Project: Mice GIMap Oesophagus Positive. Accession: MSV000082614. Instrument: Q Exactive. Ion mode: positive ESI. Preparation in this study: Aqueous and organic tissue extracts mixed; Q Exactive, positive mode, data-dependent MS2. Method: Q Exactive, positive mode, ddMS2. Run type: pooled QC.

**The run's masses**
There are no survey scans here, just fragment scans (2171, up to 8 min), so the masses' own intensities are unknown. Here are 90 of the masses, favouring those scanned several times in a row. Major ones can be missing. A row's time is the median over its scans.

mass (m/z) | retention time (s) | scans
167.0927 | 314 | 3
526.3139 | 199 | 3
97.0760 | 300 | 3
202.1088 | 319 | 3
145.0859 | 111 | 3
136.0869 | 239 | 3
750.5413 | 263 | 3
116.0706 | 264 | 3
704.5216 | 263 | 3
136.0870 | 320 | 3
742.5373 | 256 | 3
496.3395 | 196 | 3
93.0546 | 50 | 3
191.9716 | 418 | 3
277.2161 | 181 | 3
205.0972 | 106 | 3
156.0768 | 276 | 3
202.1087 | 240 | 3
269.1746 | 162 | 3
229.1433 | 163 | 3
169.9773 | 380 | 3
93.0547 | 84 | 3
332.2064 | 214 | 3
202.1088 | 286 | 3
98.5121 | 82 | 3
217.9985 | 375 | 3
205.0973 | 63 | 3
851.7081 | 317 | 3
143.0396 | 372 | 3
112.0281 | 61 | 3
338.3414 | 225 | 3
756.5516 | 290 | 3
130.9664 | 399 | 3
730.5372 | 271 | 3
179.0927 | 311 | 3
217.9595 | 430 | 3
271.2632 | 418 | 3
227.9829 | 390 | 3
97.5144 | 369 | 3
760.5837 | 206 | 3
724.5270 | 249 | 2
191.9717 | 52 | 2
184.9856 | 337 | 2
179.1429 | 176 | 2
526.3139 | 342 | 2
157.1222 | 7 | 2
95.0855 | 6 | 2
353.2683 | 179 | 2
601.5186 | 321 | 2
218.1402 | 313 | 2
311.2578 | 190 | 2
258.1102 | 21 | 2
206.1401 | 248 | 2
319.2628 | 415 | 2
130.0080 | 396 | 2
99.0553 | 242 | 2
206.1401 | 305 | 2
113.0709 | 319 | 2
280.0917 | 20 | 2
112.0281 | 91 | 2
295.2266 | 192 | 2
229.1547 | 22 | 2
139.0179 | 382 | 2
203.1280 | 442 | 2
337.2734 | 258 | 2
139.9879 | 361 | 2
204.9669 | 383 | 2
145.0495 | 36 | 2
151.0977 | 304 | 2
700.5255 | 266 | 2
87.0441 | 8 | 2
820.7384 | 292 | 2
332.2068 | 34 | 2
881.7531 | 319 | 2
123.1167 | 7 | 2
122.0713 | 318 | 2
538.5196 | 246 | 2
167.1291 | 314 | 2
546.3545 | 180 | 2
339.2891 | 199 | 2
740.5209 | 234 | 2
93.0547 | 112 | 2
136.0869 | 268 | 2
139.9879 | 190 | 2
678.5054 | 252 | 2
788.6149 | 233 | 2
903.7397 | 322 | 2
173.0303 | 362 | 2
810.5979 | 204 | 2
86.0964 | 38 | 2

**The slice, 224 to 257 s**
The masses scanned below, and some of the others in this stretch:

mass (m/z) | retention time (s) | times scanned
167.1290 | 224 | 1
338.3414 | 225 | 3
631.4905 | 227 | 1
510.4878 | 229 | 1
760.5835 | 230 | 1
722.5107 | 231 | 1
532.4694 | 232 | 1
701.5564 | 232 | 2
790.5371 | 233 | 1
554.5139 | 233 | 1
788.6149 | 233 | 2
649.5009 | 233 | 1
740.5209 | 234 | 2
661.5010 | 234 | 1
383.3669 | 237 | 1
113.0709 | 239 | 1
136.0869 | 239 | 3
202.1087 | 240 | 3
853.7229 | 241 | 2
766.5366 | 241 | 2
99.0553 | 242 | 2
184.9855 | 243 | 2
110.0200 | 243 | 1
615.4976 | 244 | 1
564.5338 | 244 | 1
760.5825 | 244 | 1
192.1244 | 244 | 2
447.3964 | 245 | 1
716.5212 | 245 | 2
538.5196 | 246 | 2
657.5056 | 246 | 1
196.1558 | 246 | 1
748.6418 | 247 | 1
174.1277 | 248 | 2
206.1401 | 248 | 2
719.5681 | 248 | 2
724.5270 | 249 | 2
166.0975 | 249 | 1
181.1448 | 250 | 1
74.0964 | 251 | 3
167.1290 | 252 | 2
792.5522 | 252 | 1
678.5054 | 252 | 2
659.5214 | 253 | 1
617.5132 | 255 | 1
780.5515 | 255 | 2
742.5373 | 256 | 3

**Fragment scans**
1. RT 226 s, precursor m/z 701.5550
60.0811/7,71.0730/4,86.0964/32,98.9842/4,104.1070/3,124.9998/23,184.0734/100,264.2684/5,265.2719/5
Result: Low-mass fragments fit 86.0964 C5H12N+, 60.0811 C3H10N+. Formula: undetermined. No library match.

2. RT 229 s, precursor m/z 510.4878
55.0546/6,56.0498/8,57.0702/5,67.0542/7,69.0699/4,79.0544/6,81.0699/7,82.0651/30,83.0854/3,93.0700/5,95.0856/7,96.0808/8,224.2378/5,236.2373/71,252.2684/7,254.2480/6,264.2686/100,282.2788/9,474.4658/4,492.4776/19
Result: Level 3: Cer 32:1;O2 | C32H63NO3 | [M+H]+.
Peaks: 55.0546: C4H7+; 56.0498: C3H6N+; 57.0702: C4H9+; 67.0542: C5H7+; 79.0544: C6H7+; 81.0699: C6H9+; 82.0651: C5H8N+; 93.0700: C7H9+; 95.0856: C7H11+; 96.0808: C6H10N+; 224.2378: C15H30N+; 236.2373: C16H30N+; 252.2684: C17H34N+; 254.2480: C16H32NO+; 264.2686: C18H34N+; 282.2788: C18H36NO+; 492.4776: C32H62NO2+ (loss of H2O)

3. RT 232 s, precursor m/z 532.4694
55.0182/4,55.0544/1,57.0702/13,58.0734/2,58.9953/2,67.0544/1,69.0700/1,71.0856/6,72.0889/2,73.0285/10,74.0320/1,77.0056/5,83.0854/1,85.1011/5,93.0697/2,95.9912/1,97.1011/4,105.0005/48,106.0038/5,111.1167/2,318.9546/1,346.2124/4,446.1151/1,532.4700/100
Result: Appears at about the same time as scan 2, and together they fit one molecule, C32H63NO3, as [M+H]+ there and [M+Na]+ here. So this ion is probably C32H63NNaO3+.

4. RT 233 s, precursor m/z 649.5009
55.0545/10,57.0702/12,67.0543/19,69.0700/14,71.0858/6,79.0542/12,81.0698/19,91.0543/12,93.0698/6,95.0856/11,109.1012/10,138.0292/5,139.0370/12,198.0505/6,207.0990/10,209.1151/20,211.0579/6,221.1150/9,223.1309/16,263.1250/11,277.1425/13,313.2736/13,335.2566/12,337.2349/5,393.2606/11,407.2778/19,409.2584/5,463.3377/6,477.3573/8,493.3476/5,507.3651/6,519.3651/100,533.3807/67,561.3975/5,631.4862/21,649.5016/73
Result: Low-mass fragments fit 109.1012 C8H13+, 95.0856 C7H11+, 93.0698 C7H9+, 91.0543 C7H7+, 81.0698 C6H9+, 79.0542 C6H7+, 71.0858 C5H11+, 69.0700 C5H9+, 67.0543 C5H7+, 57.0702 C4H9+, 55.0545 C4H7+. Tentative formulas, best first: C37H70NaO7+ 0.08. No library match.

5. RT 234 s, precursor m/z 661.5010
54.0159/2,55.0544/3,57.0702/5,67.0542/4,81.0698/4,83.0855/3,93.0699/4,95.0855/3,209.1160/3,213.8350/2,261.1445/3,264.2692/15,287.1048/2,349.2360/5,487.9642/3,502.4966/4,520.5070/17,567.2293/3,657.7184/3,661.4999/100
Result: Low-mass fragments fit 95.0855 C7H11+, 93.0699 C7H9+, 83.0855 C6H11+, 81.0698 C6H9+, 67.0542 C5H7+, 57.0702 C4H9+, 55.0544 C4H7+. Formula: undetermined. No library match.

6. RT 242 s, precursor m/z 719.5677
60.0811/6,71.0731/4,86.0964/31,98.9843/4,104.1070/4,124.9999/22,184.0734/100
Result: Likely formula C39H79N2O7P ([M+H]+, ion C39H80N2O7P+). (p = 0.87).
Peaks: 60.0811: C3H10N+; 86.0964: C5H12N+; 124.9999: C2H6O4P+; 184.0734: C5H15NO4P+

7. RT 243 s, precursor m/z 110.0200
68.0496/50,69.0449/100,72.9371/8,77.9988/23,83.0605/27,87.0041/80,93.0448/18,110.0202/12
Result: Formula: undetermined. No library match.

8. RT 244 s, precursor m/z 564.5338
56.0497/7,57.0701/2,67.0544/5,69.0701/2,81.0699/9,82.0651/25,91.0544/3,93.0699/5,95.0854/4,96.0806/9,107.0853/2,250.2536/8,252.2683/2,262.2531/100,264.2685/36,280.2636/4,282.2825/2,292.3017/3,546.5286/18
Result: A weak lead: Cer 36:2;O2, C36H69NO3, [M+H]+. (p = 0.52).
Peaks: 56.0497: C3H6N+; 67.0544: C5H7+; 81.0699: C6H9+; 82.0651: C5H8N+; 93.0699: C7H9+; 96.0806: C6H10N+; 250.2536: C17H32N+; 262.2531: C18H32N+; 264.2685: C18H34N+; 280.2636: C18H34NO+

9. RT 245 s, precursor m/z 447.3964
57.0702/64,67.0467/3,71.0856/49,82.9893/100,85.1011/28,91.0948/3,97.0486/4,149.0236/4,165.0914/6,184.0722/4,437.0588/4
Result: Likely formula C26H55O3P ([M+H]+, ion C26H56O3P+). (p = 0.87).
Peaks: 57.0702: C4H9+; 71.0856: C5H11+; 82.9893: H4O3P+; 85.1011: C6H13+

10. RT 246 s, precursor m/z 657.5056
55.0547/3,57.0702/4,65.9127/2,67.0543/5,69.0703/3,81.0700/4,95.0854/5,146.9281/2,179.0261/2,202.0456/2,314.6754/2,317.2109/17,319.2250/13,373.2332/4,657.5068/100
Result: Best ion formula, uncertain: C39H70NaO6+.
Peaks: 55.0547: C4H7+; 57.0702: C4H9+; 67.0543: C5H7+; 69.0703: C5H9+; 81.0700: C6H9+; 95.0854: C7H11+; 317.2109: C20H29O3+; 319.2250: C18H32NaO3+; 657.5068: C39H70NaO6+ precursor

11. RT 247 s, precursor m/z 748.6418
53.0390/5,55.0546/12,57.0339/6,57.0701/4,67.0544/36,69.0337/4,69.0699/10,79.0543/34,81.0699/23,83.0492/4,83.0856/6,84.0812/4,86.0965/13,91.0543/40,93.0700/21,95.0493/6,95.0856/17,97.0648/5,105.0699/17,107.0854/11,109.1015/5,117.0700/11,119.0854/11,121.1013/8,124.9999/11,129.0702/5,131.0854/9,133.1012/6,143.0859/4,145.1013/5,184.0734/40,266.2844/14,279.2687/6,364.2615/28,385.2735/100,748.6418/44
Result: Low-mass fragments fit 133.1012 C10H13+, 131.0854 C10H11+, 129.0702 C10H9+, 121.1013 C9H13+, 119.0854 C9H11+, 117.0700 C9H9+, 107.0854 C8H11+, 105.0699 C8H9+, 95.0856 C7H11+, 95.0493 C6H7O+, 93.0700 C7H9+, 91.0543 C7H7+, 86.0965 C5H12N+, 83.0856 C6H11+, 81.0699 C6H9+, 79.0543 C6H7+, 69.0699 C5H9+, 67.0544 C5H7+, 57.0339 C3H5O+, 55.0546 C4H7+. Possible markers: 91.0543 (benzyl or tropylium). Formula: undetermined. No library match.

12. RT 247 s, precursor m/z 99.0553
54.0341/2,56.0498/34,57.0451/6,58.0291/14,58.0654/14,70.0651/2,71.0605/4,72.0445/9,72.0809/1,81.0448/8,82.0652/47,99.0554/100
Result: Ion formula C4H7N2O+; adduct and structure open. (p = 0.99).
Peaks: 54.0341: C3H4N+ (loss of CH3NO); 56.0498: C3H6N+ (loss of HNCO); 57.0451: C2H5N2+ (loss of C2H2O); 58.0291: C2H4NO+ (loss of C2H3N); 71.0605: C3H7N2+ (loss of CO); 72.0445: C3H6NO+ (loss of HCN); 81.0448: C4H5N2+ (loss of H2O); 99.0554: C4H7N2O+ precursor

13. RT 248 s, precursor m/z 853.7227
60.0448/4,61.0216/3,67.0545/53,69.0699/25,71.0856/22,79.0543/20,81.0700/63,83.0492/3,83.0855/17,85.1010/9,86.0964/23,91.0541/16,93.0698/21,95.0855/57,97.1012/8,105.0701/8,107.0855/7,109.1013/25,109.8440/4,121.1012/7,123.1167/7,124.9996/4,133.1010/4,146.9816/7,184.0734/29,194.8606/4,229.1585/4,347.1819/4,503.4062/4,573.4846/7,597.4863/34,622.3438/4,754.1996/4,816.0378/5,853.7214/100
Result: Low-mass fragments fit 133.1010 C10H13+, 123.1167 C9H15+, 121.1012 C9H13+, 109.1013 C8H13+, 107.0855 C8H11+, 105.0701 C8H9+, 97.1012 C7H13+, 95.0855 C7H11+, 93.0698 C7H9+, 91.0541 C7H7+, 86.0964 C5H12N+, 85.1010 C6H13+, 83.0855 C6H11+, 83.0492 C5H7O+, 81.0700 C6H9+, 79.0543 C6H7+, 71.0856 C5H11+, 69.0699 C5H9+, 67.0545 C5H7+, 60.0448 C2H6NO+. Possible markers: 91.0541 (benzyl or tropylium). Formula: undetermined. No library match.

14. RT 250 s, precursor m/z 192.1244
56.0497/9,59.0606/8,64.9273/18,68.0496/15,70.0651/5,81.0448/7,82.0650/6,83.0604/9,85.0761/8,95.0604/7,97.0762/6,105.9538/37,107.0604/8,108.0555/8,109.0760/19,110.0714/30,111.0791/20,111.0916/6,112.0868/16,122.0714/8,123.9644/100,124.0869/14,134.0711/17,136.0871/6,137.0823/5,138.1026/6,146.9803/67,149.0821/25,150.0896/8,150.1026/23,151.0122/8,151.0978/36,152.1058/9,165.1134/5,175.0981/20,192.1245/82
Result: Best ion formula, uncertain: C9H14N5+. (p = 0.57).
Peaks: 56.0497: C3H6N+; 59.0606: C2H7N2+; 68.0496: C4H6N+; 70.0651: C4H8N+; 81.0448: C4H5N2+; 82.0650: C5H8N+; 83.0604: C4H7N2+; 85.0761: C4H9N2+; 95.0604: C5H7N2+ (loss of C4H7N3); 97.0762: C5H9N2+ (loss of C4H5N3); 107.0604: C6H7N2+ (loss of C3H7N3); 108.0555: C5H6N3+ (loss of C4H8N2); 109.0760: C6H9N2+ (loss of C3H5N3); 110.0714: C5H8N3+ (loss of C4H6N2); 111.0916: C6H11N2+ (loss of C3H3N3); 112.0868: C5H10N3+ (loss of C4H4N2); 122.0714: C6H8N3+ (loss of C3H6N2); 124.0869: C6H10N3+ (loss of C3H4N2); 134.0711: C7H8N3+ (loss of C2H6N2); 136.0871: C7H10N3+ (loss of C2H4N2); 137.0823: C6H9N4+ (loss of C3H5N); 138.1026: C7H12N3+ (loss of C2H2N2); 149.0821: C7H9N4+ (loss of C2H5N); 150.1026: C8H12N3+ (loss of CH2N2); 151.0978: C7H11N4+ (loss of C2H3N); 165.1134: C8H13N4+ (loss of HCN); 175.0981: C9H11N4+ (loss of NH3); 192.1245: C9H14N5+ precursor

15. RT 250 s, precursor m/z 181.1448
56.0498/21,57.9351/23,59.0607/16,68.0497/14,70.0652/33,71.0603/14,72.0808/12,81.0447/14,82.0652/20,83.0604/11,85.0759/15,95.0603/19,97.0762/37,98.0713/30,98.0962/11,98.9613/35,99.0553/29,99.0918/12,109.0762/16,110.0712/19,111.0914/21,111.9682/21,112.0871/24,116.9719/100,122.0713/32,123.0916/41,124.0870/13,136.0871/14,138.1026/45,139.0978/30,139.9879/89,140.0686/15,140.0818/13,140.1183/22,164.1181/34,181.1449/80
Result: Ion formula C9H17N4+; adduct and structure open. A better scan would help confirm this. (p = 0.93).
Peaks: 56.0498: C3H6N+; 59.0607: C2H7N2+; 68.0497: C4H6N+; 70.0652: C4H8N+; 71.0603: C3H7N2+; 72.0808: C4H10N+; 81.0447: C4H5N2+; 82.0652: C5H8N+ (loss of C4H9N3); 83.0604: C4H7N2+ (loss of C5H10N2); 85.0759: C4H9N2+ (loss of C5H8N2); 95.0603: C5H7N2+ (loss of C4H10N2); 97.0762: C5H9N2+ (loss of C4H8N2); 98.0713: C4H8N3+ (loss of C5H9N); 98.0962: C6H12N+ (loss of C3H5N3); 99.0918: C5H11N2+ (loss of C4H6N2); 109.0762: C6H9N2+ (loss of C3H8N2); 110.0712: C5H8N3+ (loss of C4H9N); 111.0914: C6H11N2+ (loss of C3H6N2); 112.0871: C5H10N3+ (loss of C4H7N); 122.0713: C6H8N3+ (loss of C3H9N); 123.0916: C7H11N2+ (loss of C2H6N2); 124.0870: C6H10N3+ (loss of C3H7N); 136.0871: C7H10N3+ (loss of C2H7N); 138.1026: C7H12N3+ (loss of C2H5N); 139.0978: C6H11N4+ (loss of C3H6); 140.1183: C7H14N3+ (loss of C2H3N); 164.1181: C9H14N3+ (loss of NH3); 181.1449: C9H17N4+ precursor

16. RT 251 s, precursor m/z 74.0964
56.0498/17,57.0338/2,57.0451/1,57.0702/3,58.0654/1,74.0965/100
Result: Best ion formula, uncertain: C4H12N+.

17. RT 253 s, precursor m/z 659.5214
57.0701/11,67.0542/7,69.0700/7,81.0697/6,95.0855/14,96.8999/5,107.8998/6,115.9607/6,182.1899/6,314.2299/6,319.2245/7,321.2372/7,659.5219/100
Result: Best ion formula, uncertain: C39H72NaO6+. (p = 0.56).
Peaks: 57.0701: C4H9+; 67.0542: C5H7+; 69.0700: C5H9+; 81.0697: C6H9+; 95.0855: C7H11+; 319.2245: C18H32NaO3+; 659.5219: C39H72NaO6+ precursor

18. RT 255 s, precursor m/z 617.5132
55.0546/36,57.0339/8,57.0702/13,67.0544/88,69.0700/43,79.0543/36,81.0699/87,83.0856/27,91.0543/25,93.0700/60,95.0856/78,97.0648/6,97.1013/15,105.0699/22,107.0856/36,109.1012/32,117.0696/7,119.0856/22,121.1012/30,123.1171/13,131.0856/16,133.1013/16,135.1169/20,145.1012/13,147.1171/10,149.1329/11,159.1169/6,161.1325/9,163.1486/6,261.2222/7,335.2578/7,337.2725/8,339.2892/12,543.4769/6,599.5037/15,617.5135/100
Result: Best ion formula, uncertain: C39H69O5+.
Peaks: 55.0546: C4H7+; 57.0339: C3H5O+; 57.0702: C4H9+; 67.0544: C5H7+; 69.0700: C5H9+; 79.0543: C6H7+; 81.0699: C6H9+; 83.0856: C6H11+; 91.0543: C7H7+; 93.0700: C7H9+; 95.0856: C7H11+; 97.0648: C6H9O+; 97.1013: C7H13+; 105.0699: C8H9+; 107.0856: C8H11+; 109.1012: C8H13+; 117.0696: C9H9+; 119.0856: C9H11+; 121.1012: C9H13+; 123.1171: C9H15+; 131.0856: C10H11+; 133.1013: C10H13+; 135.1169: C10H15+; 145.1012: C11H13+; 147.1171: C11H15+; 149.1329: C11H17+; 159.1169: C12H15+; 161.1325: C12H17+; 163.1486: C12H19+; 261.2222: C18H29O+; 335.2578: C21H35O3+; 339.2892: C21H39O3+; 543.4769: C36H63O3+ (loss of C3H6O2); 599.5037: C39H67O4+ (loss of H2O); 617.5135: C39H69O5+ precursor

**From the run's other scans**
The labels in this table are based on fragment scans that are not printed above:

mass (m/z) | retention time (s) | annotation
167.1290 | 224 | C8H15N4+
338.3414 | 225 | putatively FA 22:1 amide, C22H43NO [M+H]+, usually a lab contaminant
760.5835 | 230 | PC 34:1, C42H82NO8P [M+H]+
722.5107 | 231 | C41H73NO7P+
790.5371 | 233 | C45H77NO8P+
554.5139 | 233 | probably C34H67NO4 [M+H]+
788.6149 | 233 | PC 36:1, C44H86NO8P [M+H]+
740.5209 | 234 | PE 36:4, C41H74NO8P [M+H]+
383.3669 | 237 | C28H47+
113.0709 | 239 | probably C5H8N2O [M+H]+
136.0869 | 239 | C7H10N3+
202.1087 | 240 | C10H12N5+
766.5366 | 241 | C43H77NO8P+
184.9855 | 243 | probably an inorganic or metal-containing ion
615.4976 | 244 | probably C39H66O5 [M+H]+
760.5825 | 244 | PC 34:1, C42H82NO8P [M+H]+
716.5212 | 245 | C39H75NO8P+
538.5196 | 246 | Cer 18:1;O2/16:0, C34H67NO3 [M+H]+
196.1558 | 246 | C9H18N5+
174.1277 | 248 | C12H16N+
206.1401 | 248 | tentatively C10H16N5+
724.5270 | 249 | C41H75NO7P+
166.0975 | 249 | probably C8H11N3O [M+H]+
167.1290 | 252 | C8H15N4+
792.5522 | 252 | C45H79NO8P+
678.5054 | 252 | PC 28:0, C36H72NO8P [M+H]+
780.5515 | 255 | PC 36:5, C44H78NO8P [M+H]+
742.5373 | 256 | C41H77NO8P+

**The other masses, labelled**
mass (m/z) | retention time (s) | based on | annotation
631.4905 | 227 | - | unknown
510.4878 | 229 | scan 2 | Cer 32:1;O2, C32H63NO3 [M+H]+
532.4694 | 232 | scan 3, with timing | probably [M+Na]+ of the molecule that gives 510.4878 (Cer 32:1;O2)
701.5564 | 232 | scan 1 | unknown
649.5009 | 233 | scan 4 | unknown
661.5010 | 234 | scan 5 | unknown
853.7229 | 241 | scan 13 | unknown
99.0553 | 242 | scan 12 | C4H7N2O+
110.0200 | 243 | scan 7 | unknown
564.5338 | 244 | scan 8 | tentatively Cer 36:2;O2, C36H69NO3 [M+H]+
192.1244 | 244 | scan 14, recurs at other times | tentatively C9H14N5+ (perhaps background, or a peak's tail)
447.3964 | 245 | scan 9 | probably C26H55O3P [M+H]+
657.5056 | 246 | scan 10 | tentatively C39H70NaO6+
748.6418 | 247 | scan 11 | unknown
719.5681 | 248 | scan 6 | probably C39H79N2O7P [M+H]+
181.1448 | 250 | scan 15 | probably C9H17N4+
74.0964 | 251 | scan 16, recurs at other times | tentatively C4H12N+ (perhaps background, or a peak's tail)
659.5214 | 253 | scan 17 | tentatively C39H72NaO6+
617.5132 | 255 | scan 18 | tentatively C39H69O5+

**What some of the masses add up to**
- At 229 s, 2 masses probably come from one molecule, Cer 32:1;O2 (C32H63NO3): 510.4878 [M+H]+ and 532.4694 [M+Na]+.